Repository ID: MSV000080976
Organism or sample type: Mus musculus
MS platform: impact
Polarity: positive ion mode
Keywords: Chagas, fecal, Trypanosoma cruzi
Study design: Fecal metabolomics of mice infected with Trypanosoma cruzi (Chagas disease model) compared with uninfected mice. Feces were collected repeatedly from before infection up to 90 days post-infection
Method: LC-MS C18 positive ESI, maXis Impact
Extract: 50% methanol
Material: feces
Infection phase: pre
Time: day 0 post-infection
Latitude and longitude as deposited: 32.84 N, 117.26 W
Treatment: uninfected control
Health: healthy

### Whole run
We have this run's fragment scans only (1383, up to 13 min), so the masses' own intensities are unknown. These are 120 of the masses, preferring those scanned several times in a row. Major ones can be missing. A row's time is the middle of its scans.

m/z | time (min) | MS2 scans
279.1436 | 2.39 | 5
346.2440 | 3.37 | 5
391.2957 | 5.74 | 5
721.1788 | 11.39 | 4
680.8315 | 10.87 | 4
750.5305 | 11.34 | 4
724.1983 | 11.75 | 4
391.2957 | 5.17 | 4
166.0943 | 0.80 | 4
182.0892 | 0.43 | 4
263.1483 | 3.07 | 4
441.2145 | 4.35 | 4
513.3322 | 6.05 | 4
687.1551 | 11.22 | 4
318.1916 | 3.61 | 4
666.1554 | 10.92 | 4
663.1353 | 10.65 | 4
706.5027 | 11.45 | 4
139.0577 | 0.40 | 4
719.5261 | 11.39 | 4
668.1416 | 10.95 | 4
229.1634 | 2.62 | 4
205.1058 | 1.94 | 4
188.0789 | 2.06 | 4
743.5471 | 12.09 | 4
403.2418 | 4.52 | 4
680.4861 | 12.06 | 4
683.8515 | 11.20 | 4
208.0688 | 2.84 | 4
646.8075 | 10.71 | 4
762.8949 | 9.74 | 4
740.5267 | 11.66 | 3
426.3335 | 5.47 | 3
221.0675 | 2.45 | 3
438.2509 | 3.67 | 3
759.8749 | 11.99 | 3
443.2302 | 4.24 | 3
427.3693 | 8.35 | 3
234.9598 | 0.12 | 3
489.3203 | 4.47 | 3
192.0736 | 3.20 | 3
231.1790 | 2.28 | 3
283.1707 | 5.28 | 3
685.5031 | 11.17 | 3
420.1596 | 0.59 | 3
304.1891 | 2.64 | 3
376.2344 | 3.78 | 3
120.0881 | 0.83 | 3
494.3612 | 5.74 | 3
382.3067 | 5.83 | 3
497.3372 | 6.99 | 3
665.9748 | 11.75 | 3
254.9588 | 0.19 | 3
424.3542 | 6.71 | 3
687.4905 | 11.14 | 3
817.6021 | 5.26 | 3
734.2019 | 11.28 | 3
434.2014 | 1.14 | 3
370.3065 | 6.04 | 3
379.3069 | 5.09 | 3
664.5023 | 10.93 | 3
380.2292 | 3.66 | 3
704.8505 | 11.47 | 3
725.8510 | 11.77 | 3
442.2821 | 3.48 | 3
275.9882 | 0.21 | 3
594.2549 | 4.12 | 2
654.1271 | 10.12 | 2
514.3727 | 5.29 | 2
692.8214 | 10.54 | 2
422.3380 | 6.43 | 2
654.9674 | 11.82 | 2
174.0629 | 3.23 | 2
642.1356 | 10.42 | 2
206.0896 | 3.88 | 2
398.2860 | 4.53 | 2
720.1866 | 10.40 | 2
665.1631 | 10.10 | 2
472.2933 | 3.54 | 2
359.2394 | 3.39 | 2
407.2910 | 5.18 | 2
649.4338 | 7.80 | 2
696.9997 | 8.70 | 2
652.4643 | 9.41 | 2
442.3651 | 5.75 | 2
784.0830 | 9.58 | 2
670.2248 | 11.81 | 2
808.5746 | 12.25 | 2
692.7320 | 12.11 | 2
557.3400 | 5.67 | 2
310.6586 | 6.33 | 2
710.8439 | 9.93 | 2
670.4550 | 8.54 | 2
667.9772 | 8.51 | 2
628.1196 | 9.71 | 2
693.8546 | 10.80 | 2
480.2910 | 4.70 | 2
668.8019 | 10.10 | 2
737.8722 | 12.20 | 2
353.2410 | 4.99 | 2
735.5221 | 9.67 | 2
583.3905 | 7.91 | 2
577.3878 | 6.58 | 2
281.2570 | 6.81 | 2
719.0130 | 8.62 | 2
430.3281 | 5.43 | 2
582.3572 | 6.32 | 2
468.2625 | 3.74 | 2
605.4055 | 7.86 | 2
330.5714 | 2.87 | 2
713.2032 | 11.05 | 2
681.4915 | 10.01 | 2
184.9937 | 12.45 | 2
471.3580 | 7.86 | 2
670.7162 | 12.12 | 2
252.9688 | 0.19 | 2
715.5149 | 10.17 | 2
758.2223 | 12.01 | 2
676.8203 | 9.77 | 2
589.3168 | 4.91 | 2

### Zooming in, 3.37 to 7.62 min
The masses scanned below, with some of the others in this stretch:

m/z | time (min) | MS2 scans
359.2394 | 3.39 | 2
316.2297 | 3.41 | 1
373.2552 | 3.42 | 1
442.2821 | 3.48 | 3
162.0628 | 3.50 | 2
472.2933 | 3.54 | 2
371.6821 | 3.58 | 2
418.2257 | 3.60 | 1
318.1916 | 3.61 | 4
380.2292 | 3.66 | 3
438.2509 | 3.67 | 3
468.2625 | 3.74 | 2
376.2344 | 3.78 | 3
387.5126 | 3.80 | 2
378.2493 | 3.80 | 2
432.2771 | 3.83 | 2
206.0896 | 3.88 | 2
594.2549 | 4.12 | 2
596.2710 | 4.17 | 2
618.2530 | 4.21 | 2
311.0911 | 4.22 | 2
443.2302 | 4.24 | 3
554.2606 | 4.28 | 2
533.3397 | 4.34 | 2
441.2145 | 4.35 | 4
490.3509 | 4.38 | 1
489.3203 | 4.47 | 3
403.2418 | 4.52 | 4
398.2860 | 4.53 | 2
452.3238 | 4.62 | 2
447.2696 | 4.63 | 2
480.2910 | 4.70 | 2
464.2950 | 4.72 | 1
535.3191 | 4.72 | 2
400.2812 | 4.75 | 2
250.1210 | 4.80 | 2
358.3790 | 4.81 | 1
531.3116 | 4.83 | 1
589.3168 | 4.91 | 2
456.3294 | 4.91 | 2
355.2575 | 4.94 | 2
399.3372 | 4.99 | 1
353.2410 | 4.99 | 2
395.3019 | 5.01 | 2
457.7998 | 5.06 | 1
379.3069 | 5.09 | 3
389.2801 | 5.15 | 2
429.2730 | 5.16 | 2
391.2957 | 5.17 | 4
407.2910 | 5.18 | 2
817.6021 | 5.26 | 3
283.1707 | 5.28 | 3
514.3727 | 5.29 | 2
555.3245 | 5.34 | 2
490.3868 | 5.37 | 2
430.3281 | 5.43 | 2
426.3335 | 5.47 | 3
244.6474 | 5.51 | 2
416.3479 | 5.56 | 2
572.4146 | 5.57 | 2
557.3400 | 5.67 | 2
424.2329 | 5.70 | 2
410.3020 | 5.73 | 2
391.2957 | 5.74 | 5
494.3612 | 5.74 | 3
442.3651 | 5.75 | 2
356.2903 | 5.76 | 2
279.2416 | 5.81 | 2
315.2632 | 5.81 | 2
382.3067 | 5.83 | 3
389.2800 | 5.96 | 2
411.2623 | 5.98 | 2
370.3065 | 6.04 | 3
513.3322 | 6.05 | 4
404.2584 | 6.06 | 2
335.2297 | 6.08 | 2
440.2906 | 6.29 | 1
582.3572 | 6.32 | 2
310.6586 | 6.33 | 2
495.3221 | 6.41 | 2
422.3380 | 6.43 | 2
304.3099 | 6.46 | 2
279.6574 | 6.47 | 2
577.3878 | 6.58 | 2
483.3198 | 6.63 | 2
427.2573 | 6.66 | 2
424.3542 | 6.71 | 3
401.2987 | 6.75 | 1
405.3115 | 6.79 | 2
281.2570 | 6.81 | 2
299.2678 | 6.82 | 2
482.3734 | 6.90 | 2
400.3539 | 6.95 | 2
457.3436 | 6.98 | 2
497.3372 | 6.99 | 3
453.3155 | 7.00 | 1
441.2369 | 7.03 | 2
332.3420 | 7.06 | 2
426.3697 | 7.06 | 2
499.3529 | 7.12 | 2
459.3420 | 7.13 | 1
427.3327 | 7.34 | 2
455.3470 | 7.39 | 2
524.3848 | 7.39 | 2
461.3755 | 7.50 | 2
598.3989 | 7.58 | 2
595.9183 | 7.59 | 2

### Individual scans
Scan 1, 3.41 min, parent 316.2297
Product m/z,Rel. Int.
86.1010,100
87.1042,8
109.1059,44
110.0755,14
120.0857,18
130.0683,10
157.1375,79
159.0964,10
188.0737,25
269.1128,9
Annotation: Unassigned.

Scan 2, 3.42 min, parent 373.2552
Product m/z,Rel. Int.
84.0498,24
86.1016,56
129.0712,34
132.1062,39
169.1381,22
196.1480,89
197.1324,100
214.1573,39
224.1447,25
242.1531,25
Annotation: Not annotated.

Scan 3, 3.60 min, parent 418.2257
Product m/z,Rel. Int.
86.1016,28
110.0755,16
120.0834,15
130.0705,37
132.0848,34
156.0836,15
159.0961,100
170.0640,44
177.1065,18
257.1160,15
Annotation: No annotation.

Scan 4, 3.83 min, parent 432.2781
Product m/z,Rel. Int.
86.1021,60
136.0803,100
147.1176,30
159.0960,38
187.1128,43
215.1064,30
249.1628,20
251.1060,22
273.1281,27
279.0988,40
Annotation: Tentative composition C25H38NO5+. This spectrum alone may not be enough to confirm it. Much of the strong signal is not assigned to this ion.

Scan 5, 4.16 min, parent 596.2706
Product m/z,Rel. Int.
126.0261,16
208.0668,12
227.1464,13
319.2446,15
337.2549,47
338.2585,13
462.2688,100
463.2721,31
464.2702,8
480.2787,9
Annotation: Ranked ion formulas (unconfirmed): C33H42NO7S+ 0.12.

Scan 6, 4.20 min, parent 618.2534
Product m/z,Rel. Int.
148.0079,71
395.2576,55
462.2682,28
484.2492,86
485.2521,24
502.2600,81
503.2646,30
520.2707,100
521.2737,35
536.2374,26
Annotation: Tentative composition C26H46NNaO10PS+.
Ranked candidates for C26H46NO10PS [M+Na]+:
CC(CCC(=O)NCCS(=O)(=O)O)C1CCC2C3C(O)CC4CC(OP(=O)(O)O)CCC4(C)C3CC(O)C12C (0.15)
none of these (0.85)
Peak assignments:
148.0079: C4H6NO3S+

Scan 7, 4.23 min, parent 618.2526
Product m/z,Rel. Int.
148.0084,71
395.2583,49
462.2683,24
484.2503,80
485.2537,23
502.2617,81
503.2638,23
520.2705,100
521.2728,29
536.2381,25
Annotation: Tentative composition C26H46NNaO10PS+.
Ranked candidates for C26H46NO10PS [M+Na]+:
CC(CCC(=O)NCCS(=O)(=O)O)C1CCC2C3C(O)CC4CC(OP(=O)(O)O)CCC4(C)C3CC(O)C12C (0.15)
none of these (0.85)

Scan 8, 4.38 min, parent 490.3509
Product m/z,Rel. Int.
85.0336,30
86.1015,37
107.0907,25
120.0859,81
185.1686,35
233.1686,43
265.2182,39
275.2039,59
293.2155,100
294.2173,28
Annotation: Not annotated.

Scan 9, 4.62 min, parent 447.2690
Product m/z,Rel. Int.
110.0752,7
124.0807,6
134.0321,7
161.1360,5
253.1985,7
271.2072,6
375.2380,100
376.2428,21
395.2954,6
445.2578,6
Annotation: Ranked ion formulas (unconfirmed): C25H39N2O3S+ 0.12.

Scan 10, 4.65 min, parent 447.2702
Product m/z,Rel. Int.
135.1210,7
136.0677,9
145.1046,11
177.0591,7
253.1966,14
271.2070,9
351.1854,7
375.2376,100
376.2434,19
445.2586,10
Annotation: Tentative composition C24H40NaO6+. This ion alone may not settle the call.

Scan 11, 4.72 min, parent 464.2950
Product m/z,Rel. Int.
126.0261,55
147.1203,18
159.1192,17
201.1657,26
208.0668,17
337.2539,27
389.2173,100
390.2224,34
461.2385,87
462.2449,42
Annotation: Unknown.

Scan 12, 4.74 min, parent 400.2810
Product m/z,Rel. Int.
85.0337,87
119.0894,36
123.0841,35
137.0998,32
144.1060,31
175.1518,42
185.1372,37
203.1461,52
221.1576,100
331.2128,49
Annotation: No confident match or formula.

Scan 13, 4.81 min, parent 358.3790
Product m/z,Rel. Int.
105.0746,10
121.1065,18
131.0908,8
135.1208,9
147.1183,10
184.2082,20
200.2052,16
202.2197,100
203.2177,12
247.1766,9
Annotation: Not annotated.

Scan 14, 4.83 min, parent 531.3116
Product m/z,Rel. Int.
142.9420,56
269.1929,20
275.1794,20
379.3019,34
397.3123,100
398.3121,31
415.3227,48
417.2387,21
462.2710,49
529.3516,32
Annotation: Tentative composition C27H48O8P+.

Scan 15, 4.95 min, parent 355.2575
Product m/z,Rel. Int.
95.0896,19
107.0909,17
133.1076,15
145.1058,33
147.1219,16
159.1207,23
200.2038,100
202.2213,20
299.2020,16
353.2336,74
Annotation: No confident match or formula.

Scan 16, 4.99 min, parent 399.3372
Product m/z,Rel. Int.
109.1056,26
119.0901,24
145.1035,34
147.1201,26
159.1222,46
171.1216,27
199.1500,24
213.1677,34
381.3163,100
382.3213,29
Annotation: No annotation.

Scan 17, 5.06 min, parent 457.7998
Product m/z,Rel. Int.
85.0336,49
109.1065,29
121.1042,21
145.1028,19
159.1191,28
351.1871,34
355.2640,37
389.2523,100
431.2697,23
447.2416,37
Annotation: Not annotated.

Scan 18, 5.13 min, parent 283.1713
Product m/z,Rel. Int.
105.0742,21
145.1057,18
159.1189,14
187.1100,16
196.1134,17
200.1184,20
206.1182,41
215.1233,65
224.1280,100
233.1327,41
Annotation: Unassigned.

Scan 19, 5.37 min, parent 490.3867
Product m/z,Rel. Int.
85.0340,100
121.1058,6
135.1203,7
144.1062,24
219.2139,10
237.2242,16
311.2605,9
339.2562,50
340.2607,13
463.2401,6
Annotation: Tentative composition C30H52NO4+. This scan alone may not settle the call.

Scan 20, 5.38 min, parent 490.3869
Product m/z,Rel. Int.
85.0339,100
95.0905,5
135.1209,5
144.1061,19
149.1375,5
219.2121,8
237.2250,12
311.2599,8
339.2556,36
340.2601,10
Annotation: Tentative composition C30H52NO4+. This scan alone may not settle the call.

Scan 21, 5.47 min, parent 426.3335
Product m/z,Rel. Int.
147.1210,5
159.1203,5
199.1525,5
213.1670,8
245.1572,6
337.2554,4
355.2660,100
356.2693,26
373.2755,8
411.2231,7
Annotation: Ranked ion formulas (unconfirmed): C23H44N3O4+ 0.09.

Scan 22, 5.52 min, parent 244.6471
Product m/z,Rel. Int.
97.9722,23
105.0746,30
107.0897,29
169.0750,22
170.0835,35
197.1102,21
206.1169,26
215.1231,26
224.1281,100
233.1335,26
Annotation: Not annotated.

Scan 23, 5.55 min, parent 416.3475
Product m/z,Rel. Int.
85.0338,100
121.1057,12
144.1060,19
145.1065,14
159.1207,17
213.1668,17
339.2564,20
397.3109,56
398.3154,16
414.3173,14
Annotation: Unassigned.

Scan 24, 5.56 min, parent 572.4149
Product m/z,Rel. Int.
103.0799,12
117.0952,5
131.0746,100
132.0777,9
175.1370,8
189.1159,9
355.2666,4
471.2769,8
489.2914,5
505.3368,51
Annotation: Tentative composition C31H58NO8+. This spectrum alone may not be enough to confirm it.

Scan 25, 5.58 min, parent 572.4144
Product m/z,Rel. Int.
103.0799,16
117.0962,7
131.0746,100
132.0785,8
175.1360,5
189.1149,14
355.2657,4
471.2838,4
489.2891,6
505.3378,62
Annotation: Tentative composition C31H58NO8+. This spectrum alone may not be enough to confirm it.
Peak assignments:
189.1149: C9H17O4+

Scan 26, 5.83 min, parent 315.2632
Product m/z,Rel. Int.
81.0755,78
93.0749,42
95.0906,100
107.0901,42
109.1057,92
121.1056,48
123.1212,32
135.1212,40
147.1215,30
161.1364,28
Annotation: Tentative composition C17H35N2O3+. This spectrum alone may not be enough to confirm it. Much of the strong signal is not assigned to this ion.

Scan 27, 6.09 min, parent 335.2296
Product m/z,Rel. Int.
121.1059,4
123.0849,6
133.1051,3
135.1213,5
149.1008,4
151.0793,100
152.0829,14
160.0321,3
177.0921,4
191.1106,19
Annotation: Ranked ion formulas (unconfirmed): C17H35O4S+ 0.18.

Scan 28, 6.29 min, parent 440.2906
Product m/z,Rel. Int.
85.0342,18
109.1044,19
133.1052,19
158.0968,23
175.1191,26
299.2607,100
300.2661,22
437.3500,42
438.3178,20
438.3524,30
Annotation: No annotation.

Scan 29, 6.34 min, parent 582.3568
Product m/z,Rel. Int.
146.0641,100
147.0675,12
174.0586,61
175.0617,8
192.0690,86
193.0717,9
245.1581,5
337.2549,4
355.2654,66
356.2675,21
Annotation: Tentative composition C30H50N3O6S+. What was isolated is the M+2 isotope of that ion.

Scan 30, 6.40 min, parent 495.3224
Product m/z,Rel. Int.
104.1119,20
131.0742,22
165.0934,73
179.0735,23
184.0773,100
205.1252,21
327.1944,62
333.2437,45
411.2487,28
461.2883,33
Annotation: Tentative composition C23H48N2O7P+. This ion alone may not settle the call.
Peak assignments:
165.0934: C10H13O2+
184.0773: C12H10NO+
205.1252: C13H17O2+
327.1944: C14H32O6P+
333.2437: C21H33O3+

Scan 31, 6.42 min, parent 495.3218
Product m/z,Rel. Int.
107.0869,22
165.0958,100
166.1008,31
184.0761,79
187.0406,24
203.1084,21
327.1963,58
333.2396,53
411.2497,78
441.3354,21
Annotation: Tentative composition C23H48N2O7P+. This ion alone may not settle the call.
Peak assignments:
107.0869: C8H11+
187.0406: C11H7O3+
203.1084: C13H15O2+
327.1963: C14H32O6P+
411.2497: C19H40O7P+ (C4H8N2 lost)

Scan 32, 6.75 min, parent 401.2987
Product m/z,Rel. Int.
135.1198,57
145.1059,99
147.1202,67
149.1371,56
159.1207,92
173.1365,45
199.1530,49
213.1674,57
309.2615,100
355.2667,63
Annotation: No annotation.

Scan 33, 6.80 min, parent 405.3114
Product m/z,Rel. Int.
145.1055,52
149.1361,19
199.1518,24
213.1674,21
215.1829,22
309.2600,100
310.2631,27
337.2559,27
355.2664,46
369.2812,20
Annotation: Tentative composition C27H42NaO+. This ion alone may not settle the call. Much of the strong signal is not assigned to this ion.

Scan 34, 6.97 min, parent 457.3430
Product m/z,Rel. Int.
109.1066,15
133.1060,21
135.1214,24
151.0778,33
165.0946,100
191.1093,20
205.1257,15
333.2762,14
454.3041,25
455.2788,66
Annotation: Unassigned.

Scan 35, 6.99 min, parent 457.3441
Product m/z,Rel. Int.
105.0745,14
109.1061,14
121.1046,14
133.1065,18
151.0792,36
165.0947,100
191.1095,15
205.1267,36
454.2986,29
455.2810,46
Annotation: No confident match or formula.

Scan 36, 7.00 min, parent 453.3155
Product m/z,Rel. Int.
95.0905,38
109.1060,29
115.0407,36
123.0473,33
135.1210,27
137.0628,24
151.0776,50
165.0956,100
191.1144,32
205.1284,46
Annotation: Ranked ion formulas (unconfirmed): C25H45N2O3S+ 0.10.

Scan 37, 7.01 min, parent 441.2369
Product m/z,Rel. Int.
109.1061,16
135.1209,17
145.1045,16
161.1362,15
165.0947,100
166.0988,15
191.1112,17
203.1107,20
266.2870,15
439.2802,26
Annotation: No annotation.

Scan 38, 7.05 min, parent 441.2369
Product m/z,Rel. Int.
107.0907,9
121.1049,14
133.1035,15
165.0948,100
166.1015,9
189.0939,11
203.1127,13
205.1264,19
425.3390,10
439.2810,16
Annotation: Unknown.

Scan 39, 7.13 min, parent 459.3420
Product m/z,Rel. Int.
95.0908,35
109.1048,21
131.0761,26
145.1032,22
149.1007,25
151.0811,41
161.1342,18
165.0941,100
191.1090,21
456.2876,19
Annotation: No annotation.

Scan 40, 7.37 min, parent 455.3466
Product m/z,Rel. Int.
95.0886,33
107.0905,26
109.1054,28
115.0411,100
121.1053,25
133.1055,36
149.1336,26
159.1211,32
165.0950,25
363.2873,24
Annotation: Not annotated.

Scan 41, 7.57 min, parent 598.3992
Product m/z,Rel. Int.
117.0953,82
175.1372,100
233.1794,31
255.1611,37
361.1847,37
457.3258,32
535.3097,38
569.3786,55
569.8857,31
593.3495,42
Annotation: Unassigned.

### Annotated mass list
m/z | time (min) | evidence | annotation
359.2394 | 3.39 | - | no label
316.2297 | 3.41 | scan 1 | no label
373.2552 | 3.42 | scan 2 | no label
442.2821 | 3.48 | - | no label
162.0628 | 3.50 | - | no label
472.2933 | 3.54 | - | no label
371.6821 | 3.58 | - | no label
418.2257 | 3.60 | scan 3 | no label
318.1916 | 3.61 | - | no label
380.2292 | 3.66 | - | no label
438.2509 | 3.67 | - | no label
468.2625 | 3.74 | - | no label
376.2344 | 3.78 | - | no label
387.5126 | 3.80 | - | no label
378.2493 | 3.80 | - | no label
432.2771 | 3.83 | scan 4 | tentatively C25H38NO5+ (the spectrum may be mixed)
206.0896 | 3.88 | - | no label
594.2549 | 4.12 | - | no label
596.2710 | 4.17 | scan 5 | no label
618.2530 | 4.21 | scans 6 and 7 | tentatively C26H46NNaO10PS+
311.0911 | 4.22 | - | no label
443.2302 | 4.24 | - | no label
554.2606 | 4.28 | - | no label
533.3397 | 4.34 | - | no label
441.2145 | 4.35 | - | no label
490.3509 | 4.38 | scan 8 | no label
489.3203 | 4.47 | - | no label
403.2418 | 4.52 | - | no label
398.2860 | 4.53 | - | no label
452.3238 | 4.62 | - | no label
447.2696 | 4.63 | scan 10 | tentatively C24H40NaO6+
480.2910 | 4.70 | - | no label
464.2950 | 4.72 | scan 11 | no label
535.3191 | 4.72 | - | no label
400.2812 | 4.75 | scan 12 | no label
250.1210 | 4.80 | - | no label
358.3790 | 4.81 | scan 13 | no label
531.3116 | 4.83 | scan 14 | tentatively C27H48O8P+
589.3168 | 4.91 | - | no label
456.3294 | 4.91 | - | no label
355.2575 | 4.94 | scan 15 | no label
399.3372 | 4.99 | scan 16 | no label
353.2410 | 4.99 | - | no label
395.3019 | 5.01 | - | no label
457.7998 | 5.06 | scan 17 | no label
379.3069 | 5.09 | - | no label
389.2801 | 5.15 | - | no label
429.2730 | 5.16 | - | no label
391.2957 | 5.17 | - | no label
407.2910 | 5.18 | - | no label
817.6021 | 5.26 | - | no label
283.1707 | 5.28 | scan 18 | no label
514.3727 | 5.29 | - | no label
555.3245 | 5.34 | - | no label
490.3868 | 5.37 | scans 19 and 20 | tentatively C30H52NO4+
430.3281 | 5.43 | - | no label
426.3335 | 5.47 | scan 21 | no label
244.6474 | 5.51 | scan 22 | no label
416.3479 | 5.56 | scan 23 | no label
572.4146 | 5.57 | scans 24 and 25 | tentatively C31H58NO8+
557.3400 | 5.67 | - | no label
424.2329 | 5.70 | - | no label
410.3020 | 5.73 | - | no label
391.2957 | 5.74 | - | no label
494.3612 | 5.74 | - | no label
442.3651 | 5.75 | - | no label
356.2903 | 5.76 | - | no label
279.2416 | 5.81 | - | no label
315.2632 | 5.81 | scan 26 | tentatively C17H35N2O3+ (the spectrum may be mixed)
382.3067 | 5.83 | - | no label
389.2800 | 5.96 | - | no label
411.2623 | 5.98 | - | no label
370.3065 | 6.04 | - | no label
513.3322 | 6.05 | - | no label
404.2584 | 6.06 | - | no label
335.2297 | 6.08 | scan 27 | no label
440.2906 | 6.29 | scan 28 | no label
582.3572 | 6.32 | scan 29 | perhaps an isotope peak of C30H50N3O6S+
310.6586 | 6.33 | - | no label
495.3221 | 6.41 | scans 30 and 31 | tentatively C23H48N2O7P+
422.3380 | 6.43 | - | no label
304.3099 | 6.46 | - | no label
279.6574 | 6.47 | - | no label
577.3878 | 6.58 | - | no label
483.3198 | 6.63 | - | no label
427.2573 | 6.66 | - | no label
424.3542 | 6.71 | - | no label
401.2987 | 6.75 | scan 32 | no label
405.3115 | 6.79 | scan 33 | tentatively C27H42NaO+ (the spectrum may be mixed)
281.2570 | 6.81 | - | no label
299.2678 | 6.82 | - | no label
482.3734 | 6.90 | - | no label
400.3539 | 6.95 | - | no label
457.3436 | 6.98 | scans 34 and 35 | no label
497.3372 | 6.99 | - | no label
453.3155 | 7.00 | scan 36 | no label
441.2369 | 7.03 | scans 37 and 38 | no label
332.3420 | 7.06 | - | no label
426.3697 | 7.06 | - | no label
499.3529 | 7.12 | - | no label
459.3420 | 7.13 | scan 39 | no label
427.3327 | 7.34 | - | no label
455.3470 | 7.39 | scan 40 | no label
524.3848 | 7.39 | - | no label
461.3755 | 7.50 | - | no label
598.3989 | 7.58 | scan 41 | no label
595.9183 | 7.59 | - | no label